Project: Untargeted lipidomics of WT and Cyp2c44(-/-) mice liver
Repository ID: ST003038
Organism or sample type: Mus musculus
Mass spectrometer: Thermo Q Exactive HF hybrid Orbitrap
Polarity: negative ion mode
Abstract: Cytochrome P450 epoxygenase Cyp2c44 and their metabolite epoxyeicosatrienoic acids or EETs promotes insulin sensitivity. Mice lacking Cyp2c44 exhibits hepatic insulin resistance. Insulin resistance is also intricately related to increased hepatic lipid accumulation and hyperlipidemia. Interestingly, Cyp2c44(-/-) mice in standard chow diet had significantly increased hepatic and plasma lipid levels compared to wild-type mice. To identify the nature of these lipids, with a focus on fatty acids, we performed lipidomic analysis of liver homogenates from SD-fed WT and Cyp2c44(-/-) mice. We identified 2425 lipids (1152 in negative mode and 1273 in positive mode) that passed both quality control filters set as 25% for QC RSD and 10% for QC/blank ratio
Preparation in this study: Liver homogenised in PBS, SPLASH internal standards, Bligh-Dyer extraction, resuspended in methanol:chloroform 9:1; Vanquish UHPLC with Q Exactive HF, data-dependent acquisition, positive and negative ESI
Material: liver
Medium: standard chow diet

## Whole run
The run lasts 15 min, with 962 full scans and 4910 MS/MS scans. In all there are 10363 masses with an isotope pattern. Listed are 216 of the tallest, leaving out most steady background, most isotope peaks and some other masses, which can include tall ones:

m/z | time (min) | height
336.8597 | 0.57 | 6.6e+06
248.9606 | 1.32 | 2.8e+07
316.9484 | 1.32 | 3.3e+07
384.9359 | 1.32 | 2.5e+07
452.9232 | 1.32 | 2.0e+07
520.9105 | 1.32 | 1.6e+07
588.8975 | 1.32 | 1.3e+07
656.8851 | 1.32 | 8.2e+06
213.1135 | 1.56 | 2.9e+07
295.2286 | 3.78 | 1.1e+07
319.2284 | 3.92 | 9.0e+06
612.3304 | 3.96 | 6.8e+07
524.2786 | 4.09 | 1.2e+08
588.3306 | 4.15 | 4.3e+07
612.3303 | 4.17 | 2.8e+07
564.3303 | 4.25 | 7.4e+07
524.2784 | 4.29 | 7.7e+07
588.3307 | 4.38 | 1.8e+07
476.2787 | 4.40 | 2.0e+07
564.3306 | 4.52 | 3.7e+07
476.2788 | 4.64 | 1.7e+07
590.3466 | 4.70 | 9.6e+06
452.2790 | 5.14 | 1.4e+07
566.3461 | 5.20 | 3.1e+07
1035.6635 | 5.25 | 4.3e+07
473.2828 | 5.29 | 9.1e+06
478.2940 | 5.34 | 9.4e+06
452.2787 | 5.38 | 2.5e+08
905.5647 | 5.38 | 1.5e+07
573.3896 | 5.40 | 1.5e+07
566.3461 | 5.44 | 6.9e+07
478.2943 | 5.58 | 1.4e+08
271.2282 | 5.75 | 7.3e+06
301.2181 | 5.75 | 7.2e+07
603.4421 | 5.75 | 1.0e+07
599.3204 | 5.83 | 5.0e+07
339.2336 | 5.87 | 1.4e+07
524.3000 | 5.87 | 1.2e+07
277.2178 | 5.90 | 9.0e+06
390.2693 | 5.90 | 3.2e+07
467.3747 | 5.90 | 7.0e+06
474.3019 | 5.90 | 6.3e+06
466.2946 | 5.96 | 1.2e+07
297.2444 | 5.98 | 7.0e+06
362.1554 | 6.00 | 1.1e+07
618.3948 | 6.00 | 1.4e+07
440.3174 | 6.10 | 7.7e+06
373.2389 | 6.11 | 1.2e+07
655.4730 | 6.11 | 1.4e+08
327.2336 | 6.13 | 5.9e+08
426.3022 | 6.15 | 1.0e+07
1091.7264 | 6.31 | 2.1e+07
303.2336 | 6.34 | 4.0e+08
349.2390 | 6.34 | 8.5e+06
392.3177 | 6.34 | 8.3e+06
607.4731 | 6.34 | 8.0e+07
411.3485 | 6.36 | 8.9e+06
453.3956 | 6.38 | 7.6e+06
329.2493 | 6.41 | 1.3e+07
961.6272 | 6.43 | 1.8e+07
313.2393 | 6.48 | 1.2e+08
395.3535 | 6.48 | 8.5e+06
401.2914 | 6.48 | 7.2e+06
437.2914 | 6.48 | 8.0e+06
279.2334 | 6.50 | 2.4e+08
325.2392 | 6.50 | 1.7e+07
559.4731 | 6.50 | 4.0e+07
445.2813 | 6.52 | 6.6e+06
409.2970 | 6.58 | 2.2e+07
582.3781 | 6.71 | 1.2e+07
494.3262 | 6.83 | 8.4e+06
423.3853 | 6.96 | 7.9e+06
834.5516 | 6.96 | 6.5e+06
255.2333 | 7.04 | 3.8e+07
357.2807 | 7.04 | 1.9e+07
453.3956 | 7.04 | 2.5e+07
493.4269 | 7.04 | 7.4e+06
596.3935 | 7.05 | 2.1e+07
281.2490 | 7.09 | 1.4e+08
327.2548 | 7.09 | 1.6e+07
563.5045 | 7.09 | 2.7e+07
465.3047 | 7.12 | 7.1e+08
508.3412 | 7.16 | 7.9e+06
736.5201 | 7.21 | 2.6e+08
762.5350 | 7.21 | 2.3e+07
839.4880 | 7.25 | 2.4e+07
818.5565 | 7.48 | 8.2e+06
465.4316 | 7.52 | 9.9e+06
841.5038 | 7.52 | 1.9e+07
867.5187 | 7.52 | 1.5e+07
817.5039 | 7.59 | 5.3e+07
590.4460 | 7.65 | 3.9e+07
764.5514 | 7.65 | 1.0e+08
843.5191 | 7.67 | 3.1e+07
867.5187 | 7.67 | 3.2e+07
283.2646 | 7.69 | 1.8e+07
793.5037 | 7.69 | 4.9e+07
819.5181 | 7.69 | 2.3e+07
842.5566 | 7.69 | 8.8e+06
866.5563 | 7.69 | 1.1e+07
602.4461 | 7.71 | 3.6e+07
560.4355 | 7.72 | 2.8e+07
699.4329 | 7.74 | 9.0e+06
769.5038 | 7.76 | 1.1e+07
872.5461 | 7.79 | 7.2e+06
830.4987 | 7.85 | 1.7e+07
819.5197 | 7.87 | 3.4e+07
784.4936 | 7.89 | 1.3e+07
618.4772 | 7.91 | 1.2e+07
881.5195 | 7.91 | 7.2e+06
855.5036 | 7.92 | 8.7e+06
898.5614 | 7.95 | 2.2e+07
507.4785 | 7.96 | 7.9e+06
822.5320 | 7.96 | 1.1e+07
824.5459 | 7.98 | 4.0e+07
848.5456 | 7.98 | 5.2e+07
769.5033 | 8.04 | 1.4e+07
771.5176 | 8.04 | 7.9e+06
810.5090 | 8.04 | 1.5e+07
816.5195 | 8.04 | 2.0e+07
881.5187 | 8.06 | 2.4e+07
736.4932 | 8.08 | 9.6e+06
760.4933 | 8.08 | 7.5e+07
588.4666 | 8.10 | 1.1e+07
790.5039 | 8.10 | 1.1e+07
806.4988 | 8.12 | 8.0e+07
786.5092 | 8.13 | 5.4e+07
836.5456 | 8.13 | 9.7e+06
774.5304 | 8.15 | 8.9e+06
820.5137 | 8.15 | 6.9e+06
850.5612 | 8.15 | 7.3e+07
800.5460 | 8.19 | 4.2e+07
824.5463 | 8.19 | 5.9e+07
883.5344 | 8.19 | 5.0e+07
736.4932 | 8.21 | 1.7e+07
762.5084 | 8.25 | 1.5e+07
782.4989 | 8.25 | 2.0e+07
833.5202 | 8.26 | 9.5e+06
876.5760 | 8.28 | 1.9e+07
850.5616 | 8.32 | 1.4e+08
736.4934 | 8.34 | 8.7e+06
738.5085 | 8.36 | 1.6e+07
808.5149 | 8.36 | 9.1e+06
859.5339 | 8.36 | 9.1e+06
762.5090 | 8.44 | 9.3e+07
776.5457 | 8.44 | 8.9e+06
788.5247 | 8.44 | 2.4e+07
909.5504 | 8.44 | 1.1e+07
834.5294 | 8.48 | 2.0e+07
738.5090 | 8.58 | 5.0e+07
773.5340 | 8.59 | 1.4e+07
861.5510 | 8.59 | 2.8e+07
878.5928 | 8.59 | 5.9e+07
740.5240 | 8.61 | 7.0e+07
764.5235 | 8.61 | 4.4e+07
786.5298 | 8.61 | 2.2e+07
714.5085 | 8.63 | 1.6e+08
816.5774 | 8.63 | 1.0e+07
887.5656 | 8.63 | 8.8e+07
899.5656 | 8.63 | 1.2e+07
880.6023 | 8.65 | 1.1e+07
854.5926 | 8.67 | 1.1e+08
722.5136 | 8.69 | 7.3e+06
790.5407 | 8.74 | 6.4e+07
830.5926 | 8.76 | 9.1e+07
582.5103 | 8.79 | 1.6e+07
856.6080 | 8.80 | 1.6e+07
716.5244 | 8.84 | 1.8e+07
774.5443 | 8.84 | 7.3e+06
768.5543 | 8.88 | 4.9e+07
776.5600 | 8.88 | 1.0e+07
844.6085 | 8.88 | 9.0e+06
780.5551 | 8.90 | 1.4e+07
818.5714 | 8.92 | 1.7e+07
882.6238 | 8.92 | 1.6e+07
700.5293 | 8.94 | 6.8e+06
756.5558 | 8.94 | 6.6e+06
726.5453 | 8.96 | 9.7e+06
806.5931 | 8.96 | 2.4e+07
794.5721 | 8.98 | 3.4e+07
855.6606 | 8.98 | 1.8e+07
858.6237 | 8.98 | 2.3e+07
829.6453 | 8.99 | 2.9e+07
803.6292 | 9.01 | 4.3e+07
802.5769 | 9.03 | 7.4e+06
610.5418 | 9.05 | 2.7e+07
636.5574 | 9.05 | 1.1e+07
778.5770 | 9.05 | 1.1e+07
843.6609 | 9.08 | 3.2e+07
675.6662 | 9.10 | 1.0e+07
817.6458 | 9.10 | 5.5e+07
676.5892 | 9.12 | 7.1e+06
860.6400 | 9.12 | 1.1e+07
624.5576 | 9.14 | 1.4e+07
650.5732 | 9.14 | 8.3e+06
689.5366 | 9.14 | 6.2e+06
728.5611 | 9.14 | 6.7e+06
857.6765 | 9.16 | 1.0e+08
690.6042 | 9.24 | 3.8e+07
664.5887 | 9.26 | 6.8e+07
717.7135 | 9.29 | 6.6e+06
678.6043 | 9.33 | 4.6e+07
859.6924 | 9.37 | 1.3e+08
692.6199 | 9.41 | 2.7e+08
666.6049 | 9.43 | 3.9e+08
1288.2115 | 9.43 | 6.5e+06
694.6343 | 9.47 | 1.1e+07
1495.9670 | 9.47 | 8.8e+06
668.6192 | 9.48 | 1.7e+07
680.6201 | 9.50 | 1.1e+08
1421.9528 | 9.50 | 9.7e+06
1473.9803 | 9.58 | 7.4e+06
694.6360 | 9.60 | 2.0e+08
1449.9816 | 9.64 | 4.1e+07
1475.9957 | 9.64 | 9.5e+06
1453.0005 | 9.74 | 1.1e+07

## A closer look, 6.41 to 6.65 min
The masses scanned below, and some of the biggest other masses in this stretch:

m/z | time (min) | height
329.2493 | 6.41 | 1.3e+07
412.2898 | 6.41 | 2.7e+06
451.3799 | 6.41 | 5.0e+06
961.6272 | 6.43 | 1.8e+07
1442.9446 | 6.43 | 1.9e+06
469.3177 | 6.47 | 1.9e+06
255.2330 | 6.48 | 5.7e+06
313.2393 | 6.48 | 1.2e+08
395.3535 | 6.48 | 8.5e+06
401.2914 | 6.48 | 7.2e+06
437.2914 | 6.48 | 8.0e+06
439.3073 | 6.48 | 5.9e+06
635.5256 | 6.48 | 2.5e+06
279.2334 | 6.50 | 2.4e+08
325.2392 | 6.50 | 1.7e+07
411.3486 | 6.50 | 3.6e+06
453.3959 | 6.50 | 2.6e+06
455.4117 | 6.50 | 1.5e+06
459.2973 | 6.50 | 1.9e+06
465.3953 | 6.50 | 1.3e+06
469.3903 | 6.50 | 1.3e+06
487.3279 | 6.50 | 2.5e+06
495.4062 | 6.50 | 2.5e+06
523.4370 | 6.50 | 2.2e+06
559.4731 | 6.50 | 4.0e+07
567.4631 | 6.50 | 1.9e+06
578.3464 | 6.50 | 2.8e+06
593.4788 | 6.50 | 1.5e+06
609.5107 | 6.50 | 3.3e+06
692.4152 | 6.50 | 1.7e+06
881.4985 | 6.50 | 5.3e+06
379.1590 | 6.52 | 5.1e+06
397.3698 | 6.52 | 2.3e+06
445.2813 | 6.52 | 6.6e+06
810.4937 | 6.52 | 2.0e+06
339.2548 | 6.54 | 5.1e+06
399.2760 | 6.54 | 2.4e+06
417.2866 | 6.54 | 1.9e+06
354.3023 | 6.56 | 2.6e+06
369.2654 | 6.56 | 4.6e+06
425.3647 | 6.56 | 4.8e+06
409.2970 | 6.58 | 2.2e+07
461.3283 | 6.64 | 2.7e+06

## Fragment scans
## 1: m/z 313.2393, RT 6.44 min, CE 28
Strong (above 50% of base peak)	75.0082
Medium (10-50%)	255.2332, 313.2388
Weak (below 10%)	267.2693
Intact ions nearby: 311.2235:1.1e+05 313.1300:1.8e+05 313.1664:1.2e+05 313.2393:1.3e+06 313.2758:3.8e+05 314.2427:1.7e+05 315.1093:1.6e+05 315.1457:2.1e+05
Ion formula C18H33O4-; adduct and structure open. Confidence 0.93.
Peak assignments:
  75.0082: C2H3O3-
  255.2332: C16H31O2- (loss of C2H2O2)
  313.2388: C18H33O4- (precursor)

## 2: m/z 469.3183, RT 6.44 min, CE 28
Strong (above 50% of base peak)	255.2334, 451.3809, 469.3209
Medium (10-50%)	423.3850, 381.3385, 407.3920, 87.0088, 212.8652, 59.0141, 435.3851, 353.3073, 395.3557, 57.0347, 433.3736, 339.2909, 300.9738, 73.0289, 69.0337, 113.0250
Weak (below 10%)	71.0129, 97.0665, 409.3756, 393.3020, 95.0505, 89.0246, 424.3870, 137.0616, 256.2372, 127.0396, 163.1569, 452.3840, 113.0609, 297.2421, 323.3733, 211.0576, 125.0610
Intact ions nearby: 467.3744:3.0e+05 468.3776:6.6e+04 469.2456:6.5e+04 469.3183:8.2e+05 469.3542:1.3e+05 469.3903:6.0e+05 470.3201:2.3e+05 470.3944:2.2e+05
By mass alone: 163.1569 C6H19N4O-, 137.0616 C8H9O2-, 113.0609 C6H9O2-, 113.0250 C5H5O3-, 97.0665 C6H9O-, 95.0505 C6H7O-, 89.0246 C3H5O3-, 87.0088 C3H3O3-, 73.0289 C3H5O2-, 59.0141 C2H3O2-, 57.0347 C3H5O-.

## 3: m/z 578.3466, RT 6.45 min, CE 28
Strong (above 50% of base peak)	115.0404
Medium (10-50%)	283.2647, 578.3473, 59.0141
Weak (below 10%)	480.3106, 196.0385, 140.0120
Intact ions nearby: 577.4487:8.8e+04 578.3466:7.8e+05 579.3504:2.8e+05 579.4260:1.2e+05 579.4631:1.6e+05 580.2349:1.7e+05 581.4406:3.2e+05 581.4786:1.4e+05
Tentatively the lipid PE 23:1;O (C28H54NO9P, [M-H]-). Confidence 0.53.
Peak assignments:
  59.0141: C2H3O2-
  115.0404: C5H7O3-
  140.0120: C2H7NO4P-
  196.0385: C5H11NO5P-
  283.2647: C18H35O2-
  480.3106: C23H47NO7P- (loss of C5H6O2)
  578.3473: C28H53NO9P- (precursor)

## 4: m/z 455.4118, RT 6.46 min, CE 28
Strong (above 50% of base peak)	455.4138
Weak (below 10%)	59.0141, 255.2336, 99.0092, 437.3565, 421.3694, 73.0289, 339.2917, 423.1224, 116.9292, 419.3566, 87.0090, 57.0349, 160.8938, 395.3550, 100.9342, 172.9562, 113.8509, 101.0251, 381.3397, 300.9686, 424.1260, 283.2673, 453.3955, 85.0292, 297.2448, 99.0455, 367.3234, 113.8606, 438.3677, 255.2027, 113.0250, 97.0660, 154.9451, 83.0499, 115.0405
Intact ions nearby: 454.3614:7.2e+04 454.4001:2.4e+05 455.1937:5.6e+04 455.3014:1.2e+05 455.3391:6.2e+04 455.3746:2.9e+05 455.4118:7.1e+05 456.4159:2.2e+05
Ion C28H55O4-, likely [M-H]- of C28H56O4; structure open. Confidence 0.77.
Peak assignments:
  57.0349: C3H5O-
  59.0141: C2H3O2-
  73.0289: C3H5O2-
  83.0499: C5H7O-
  85.0292: C4H5O2-
  87.0090: C3H3O3-
  97.0660: C6H9O-
  99.0092: C4H3O3-
  99.0455: C5H7O2-
  101.0251: C4H5O3-
  113.0250: C5H5O3-
  115.0405: C5H7O3-
  255.2336: C16H31O2-
  297.2448: C18H33O3-
  339.2917: C21H39O3-
  367.3234: C23H43O3- (loss of C5H12O)
  395.3550: C25H47O3- (loss of C3H8O)
  421.3694: C27H49O3-
  455.4138: C28H55O4- (precursor)

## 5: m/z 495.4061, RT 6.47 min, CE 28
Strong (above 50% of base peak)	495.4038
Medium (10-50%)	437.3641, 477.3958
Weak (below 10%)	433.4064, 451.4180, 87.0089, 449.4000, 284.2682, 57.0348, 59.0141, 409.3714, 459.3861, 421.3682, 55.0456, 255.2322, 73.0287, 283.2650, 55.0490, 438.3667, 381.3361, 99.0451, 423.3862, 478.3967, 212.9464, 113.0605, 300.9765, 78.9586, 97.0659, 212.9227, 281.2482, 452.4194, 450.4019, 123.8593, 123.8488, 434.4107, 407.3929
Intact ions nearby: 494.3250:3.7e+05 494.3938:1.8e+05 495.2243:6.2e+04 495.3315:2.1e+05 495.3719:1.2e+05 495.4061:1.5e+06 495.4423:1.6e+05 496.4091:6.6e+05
Ion formula C30H55O5-; adduct and structure open. Confidence 0.98.
Peak assignments:
  57.0348: C3H5O-
  59.0141: C2H3O2-
  73.0287: C3H5O2-
  87.0089: C3H3O3-
  97.0659: C6H9O-
  99.0451: C5H7O2-
  113.0605: C6H9O2-
  281.2482: C18H33O2-
  283.2650: C18H35O2-
  421.3682: C27H49O3- (loss of C3H6O2)
  423.3862: C27H51O3- (loss of C3H4O2)
  433.4064: C29H53O2- (loss of CH2O3)
  437.3641: C27H49O4- (loss of C3H6O)
  449.4000: C29H53O3- (loss of CH2O2)
  451.4180: C29H55O3- (loss of CO2)
  459.3861: C30H51O3- (loss of 2 H2O)
  477.3958: C30H53O4- (loss of H2O)
  495.4038: C30H55O5- (precursor)

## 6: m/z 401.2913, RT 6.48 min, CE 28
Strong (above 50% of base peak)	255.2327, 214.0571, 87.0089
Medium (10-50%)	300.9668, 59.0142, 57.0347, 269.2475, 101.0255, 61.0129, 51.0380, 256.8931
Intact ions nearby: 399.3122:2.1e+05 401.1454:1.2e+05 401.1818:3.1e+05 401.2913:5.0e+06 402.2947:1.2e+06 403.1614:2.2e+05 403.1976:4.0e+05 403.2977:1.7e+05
Tentatively Span 40, CCCCCCCCCCCCCCCC(=O)OCC(O)C1OCC(O)C1O or a related isomer (C22H42O6, [M-H]-). Confidence 0.65. Class: Fatty Acyls.
Peak assignments:
  57.0347: C3H5O-
  59.0142: C2H3O2-
  87.0089: C3H3O3-
  101.0255: C4H5O3-
  255.2327: C16H31O2-

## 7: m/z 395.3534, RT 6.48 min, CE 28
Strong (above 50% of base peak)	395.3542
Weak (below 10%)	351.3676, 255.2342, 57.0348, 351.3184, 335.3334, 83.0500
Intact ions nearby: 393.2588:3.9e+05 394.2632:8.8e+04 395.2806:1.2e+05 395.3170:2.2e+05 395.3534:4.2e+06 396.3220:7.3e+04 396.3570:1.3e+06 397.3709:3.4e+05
Ion formula C25H47O3-; adduct and structure open. Confidence 0.99.
Peak assignments:
  57.0348: C3H5O-
  83.0500: C5H7O-
  255.2342: C16H31O2-
  335.3334: C23H43O- (loss of C2H4O2)
  395.3542: C25H47O3- (precursor)

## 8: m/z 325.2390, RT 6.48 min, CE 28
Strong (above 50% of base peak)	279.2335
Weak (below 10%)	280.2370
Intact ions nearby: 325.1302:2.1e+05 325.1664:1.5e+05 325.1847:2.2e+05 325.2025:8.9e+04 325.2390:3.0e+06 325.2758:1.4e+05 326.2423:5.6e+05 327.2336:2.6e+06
Ion formula C19H33O4-; adduct and structure open. Confidence 0.99.
Peak assignments:
  279.2335: C18H31O2- (loss of CH2O2)

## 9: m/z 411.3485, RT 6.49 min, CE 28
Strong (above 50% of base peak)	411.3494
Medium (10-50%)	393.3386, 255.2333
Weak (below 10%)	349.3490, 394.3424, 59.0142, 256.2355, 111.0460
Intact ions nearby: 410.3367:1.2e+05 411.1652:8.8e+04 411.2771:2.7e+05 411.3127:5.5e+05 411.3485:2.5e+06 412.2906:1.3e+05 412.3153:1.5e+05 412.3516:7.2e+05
Ion formula C25H47O4-; adduct and structure open. Confidence 1.00.
Peak assignments:
  59.0142: C2H3O2-
  111.0460: C6H7O2-
  255.2333: C16H31O2-
  349.3490: C24H45O- (loss of CH2O3)
  393.3386: C25H45O3- (loss of H2O)
  411.3494: C25H47O4- (precursor)

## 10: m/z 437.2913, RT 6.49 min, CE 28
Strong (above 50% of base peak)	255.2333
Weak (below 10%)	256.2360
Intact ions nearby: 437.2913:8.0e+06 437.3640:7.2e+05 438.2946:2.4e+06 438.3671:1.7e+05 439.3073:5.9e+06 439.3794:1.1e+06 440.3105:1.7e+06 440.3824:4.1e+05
Tentative composition C25H41O6-. Confidence 0.89.
Peak assignments:
  255.2333: C16H31O2-

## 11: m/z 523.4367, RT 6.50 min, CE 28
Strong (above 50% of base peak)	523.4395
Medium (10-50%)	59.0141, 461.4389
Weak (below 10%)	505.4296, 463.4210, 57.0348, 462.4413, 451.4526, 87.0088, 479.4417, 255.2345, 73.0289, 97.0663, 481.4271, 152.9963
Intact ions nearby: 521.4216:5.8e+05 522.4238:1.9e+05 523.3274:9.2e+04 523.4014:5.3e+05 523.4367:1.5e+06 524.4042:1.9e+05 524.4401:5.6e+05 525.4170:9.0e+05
Tentative composition C32H59O5-. Confidence 0.57.
Peak assignments:
  57.0348: C3H5O-
  59.0141: C2H3O2-
  73.0289: C3H5O2-
  87.0088: C3H3O3-
  97.0663: C6H9O-
  451.4526: C30H59O2- (loss of C2O3)
  461.4389: C31H57O2- (loss of CH2O3)
  481.4271: C30H57O4- (loss of C2H2O)
  523.4395: C32H59O5- (precursor)

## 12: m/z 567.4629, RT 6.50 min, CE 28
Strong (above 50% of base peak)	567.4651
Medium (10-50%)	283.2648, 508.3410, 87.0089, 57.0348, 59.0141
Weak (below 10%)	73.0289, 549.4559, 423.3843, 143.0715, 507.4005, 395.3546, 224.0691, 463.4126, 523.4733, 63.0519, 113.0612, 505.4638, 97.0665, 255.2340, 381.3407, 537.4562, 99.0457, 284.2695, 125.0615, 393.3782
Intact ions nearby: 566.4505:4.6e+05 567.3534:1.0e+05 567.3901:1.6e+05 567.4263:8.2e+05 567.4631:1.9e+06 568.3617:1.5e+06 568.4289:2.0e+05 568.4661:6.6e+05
Ion formula C34H63O6-; adduct and structure open. This scan alone may not settle the call. Confidence 0.97.
Peak assignments:
  57.0348: C3H5O-
  59.0141: C2H3O2-
  73.0289: C3H5O2-
  87.0089: C3H3O3-
  97.0665: C6H9O-
  99.0457: C5H7O2-
  113.0612: C6H9O2-
  125.0615: C7H9O2-
  143.0715: C7H11O3-
  255.2340: C16H31O2-
  283.2648: C18H35O2-
  395.3546: C25H47O3-
  423.3843: C27H51O3-
  505.4638: C33H61O3- (loss of CH2O3)
  523.4733: C33H63O4- (loss of CO2)
  567.4651: C34H63O6- (precursor)

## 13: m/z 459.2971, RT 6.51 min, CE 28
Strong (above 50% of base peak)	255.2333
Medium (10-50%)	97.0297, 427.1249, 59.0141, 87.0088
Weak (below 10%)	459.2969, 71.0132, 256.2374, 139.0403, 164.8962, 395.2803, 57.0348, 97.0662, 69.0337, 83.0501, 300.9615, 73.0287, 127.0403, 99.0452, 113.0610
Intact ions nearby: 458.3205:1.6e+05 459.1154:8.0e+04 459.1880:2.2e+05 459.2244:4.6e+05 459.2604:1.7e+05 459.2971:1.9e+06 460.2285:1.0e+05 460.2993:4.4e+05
Tentative composition C24H43O8-. Confidence 0.58.
Peak assignments:
  57.0348: C3H5O-
  59.0141: C2H3O2-
  71.0132: C3H3O2-
  73.0287: C3H5O2-
  83.0501: C5H7O-
  87.0088: C3H3O3-
  97.0297: C5H5O2-
  97.0662: C6H9O-
  99.0452: C5H7O2-
  113.0610: C6H9O2-
  127.0403: C6H7O3-
  139.0403: C7H7O3-
  255.2333: C16H31O2-
  395.2803: C23H39O5- (loss of CH2O2 + H2O)
  459.2969: C24H43O8- (precursor)

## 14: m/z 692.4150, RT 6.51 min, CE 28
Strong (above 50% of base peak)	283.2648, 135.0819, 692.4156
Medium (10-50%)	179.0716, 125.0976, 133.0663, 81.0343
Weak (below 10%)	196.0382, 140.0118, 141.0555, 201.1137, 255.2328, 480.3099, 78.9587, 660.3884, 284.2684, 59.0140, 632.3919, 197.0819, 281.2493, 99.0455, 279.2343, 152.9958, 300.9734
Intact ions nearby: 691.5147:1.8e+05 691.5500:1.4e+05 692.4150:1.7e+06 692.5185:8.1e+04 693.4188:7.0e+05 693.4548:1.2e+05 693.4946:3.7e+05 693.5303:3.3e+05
Formula candidates: C34H63NO11P- 0.86. The first would be C34H64NO11P as [M-H]-. Under C34H63NO11P-: fragment formulas: 660.3884 C33H59NO10P-, 632.3919 C32H59NO9P-, 480.3099 C23H47NO7P-, 283.2648 C18H35O2-, 281.2493 C18H33O2-, 279.2343 C18H31O2-, 255.2328 C16H31O2-, 201.1137 C10H17O4-, 197.0819 C10H13O4-, 196.0382 C5H11NO5P-, 179.0716 C10H11O3-, 152.9958 C3H6O5P-, 141.0555 C7H9O3-, 140.0118 C2H7NO4P-, 135.0819 C9H11O-, 133.0663 C9H9O-, 125.0976 C8H13O-, 99.0455 C5H7O2-, 81.0343 C5H5O-, 78.9587 O3P-, 59.0140 C2H3O2-.

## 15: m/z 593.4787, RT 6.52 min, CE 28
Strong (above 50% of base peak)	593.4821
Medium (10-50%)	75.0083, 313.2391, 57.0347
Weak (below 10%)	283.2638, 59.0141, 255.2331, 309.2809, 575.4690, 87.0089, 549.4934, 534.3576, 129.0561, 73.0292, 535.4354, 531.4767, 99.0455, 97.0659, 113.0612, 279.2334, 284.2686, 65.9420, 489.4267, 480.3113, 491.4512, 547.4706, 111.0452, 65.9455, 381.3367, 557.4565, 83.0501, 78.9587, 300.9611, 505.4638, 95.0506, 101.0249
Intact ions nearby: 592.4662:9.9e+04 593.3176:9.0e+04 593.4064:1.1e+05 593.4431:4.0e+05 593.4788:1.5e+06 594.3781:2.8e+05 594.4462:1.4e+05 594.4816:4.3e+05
Tentative composition C36H65O6-. This scan alone may not settle the call. Confidence 0.77.
Peak assignments:
  57.0347: C3H5O-
  59.0141: C2H3O2-
  73.0292: C3H5O2-
  75.0083: C2H3O3-
  83.0501: C5H7O-
  87.0089: C3H3O3-
  95.0506: C6H7O-
  97.0659: C6H9O-
  99.0455: C5H7O2-
  101.0249: C4H5O3-
  111.0452: C6H7O2-
  113.0612: C6H9O2-
  129.0561: C6H9O3-
  255.2331: C16H31O2-
  279.2334: C18H31O2-
  283.2638: C18H35O2-
  309.2809: C20H37O2-
  313.2391: C18H33O4-
  381.3367: C24H45O3-
  505.4638: C33H61O3- (loss of C3H4O3)
  535.4354: C33H59O5- (loss of C3H6O)
  557.4565: C36H61O4- (loss of 2 H2O)
  575.4690: C36H63O5- (loss of H2O)
  593.4821: C36H65O6- (precursor)

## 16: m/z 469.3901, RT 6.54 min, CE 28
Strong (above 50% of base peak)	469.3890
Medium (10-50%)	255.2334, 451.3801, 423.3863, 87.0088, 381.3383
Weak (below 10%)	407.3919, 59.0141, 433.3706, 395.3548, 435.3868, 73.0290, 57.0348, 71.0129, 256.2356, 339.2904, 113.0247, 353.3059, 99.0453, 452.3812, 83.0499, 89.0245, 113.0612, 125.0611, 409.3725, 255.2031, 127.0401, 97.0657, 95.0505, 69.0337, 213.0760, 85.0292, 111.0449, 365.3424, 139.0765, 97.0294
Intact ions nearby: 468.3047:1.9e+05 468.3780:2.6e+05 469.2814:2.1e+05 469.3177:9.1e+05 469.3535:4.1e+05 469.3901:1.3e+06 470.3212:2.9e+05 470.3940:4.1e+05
Ion formula C28H53O5-; adduct and structure open. Confidence 0.99.
Peak assignments:
  57.0348: C3H5O-
  59.0141: C2H3O2-
  69.0337: C4H5O-
  73.0290: C3H5O2-
  83.0499: C5H7O-
  85.0292: C4H5O2-
  87.0088: C3H3O3-
  89.0245: C3H5O3-
  95.0505: C6H7O-
  97.0294: C5H5O2-
  97.0657: C6H9O-
  99.0453: C5H7O2-
  111.0449: C6H7O2-
  113.0247: C5H5O3-
  113.0612: C6H9O2-
  125.0611: C7H9O2-
  127.0401: C6H7O3-
  139.0765: C8H11O2-
  255.2334: C16H31O2-
  339.2904: C21H39O3-
  353.3059: C22H41O3-
  365.3424: C24H45O2-
  381.3383: C24H45O3- (loss of C4H8O2)
  395.3548: C25H47O3- (loss of C3H6O2)
  423.3863: C27H51O3- (loss of CH2O2)
  433.3706: C28H49O3- (loss of 2 H2O)
  451.3801: C28H51O4- (loss of H2O)
  469.3890: C28H53O5- (precursor)

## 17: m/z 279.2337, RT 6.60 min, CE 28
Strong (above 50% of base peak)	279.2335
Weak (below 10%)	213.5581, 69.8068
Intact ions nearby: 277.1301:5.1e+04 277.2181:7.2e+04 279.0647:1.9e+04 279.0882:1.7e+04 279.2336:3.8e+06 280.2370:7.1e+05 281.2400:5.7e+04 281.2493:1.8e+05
Tentative composition C18H31O2-. This scan alone may not settle the call.

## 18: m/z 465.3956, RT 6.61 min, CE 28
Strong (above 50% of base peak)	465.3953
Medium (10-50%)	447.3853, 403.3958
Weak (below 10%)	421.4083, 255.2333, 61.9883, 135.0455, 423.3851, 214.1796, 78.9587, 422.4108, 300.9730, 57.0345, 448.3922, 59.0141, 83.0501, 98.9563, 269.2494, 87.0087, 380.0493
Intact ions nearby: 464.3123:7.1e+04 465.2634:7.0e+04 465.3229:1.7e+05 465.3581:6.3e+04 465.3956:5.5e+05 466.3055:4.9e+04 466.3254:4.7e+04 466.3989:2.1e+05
Ion formula C29H53O4-; adduct and structure open. Confidence 0.99.
Peak assignments:
  57.0345: C3H5O-
  59.0141: C2H3O2-
  83.0501: C5H7O-
  87.0087: C3H3O3-
  135.0455: C8H7O2-
  255.2333: C16H31O2-
  269.2494: C17H33O2-
  403.3958: C28H51O- (loss of CH2O3)
  423.3851: C27H51O3- (loss of C2H2O)
  447.3853: C29H51O3- (loss of H2O)
  465.3953: C29H53O4- (precursor)

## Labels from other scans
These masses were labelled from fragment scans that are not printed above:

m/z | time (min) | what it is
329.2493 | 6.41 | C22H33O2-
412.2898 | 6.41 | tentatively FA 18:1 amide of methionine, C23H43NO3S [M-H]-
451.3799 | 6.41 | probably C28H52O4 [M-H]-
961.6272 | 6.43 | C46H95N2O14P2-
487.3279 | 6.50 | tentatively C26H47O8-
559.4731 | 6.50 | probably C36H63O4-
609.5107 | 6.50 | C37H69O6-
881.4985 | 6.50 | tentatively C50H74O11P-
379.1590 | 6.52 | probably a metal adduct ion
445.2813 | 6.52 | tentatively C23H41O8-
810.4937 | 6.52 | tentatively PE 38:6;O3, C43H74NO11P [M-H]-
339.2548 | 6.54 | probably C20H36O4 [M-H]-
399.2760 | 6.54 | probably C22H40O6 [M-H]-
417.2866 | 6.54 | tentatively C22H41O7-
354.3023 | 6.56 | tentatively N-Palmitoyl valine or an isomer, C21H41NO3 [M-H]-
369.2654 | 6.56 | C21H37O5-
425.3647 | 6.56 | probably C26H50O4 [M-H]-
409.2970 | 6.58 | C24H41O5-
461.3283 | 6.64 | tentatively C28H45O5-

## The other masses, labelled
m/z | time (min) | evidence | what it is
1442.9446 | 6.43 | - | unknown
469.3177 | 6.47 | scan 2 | unknown
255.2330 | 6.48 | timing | probably an in-source fragment of the molecule that gives 401.2914 (tentatively Span 40 or an isomer), usually a lab contaminant
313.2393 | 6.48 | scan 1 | C18H33O4-
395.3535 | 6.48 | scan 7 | C25H47O3-
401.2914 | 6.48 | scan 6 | tentatively Span 40 or an isomer, C22H42O6 [M-H]-, usually a lab contaminant
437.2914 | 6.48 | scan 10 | tentatively C25H41O6-
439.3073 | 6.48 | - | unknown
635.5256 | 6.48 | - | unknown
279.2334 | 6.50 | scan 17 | tentatively C18H31O2-
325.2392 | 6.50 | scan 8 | C19H33O4-
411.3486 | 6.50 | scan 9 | C25H47O4-
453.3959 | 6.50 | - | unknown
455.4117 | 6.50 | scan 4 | probably C28H56O4 [M-H]-
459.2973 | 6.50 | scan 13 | tentatively C24H43O8-
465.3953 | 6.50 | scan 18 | C29H53O4-
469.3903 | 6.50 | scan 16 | C28H53O5-
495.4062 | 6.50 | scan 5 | C30H55O5-
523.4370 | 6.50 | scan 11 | tentatively C32H59O5-
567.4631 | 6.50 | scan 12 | probably C34H63O6-
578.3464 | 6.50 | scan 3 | tentatively PE 23:1;O, C28H54NO9P [M-H]-
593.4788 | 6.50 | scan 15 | tentatively C36H65O6-
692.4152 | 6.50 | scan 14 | unknown
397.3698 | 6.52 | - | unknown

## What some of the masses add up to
- At 6.48 min, 2 masses probably come from one molecule, tentatively Span 40 or an isomer (C22H42O6), usually a lab contaminant: 401.2914 [M-H]- and 255.2330 fragment.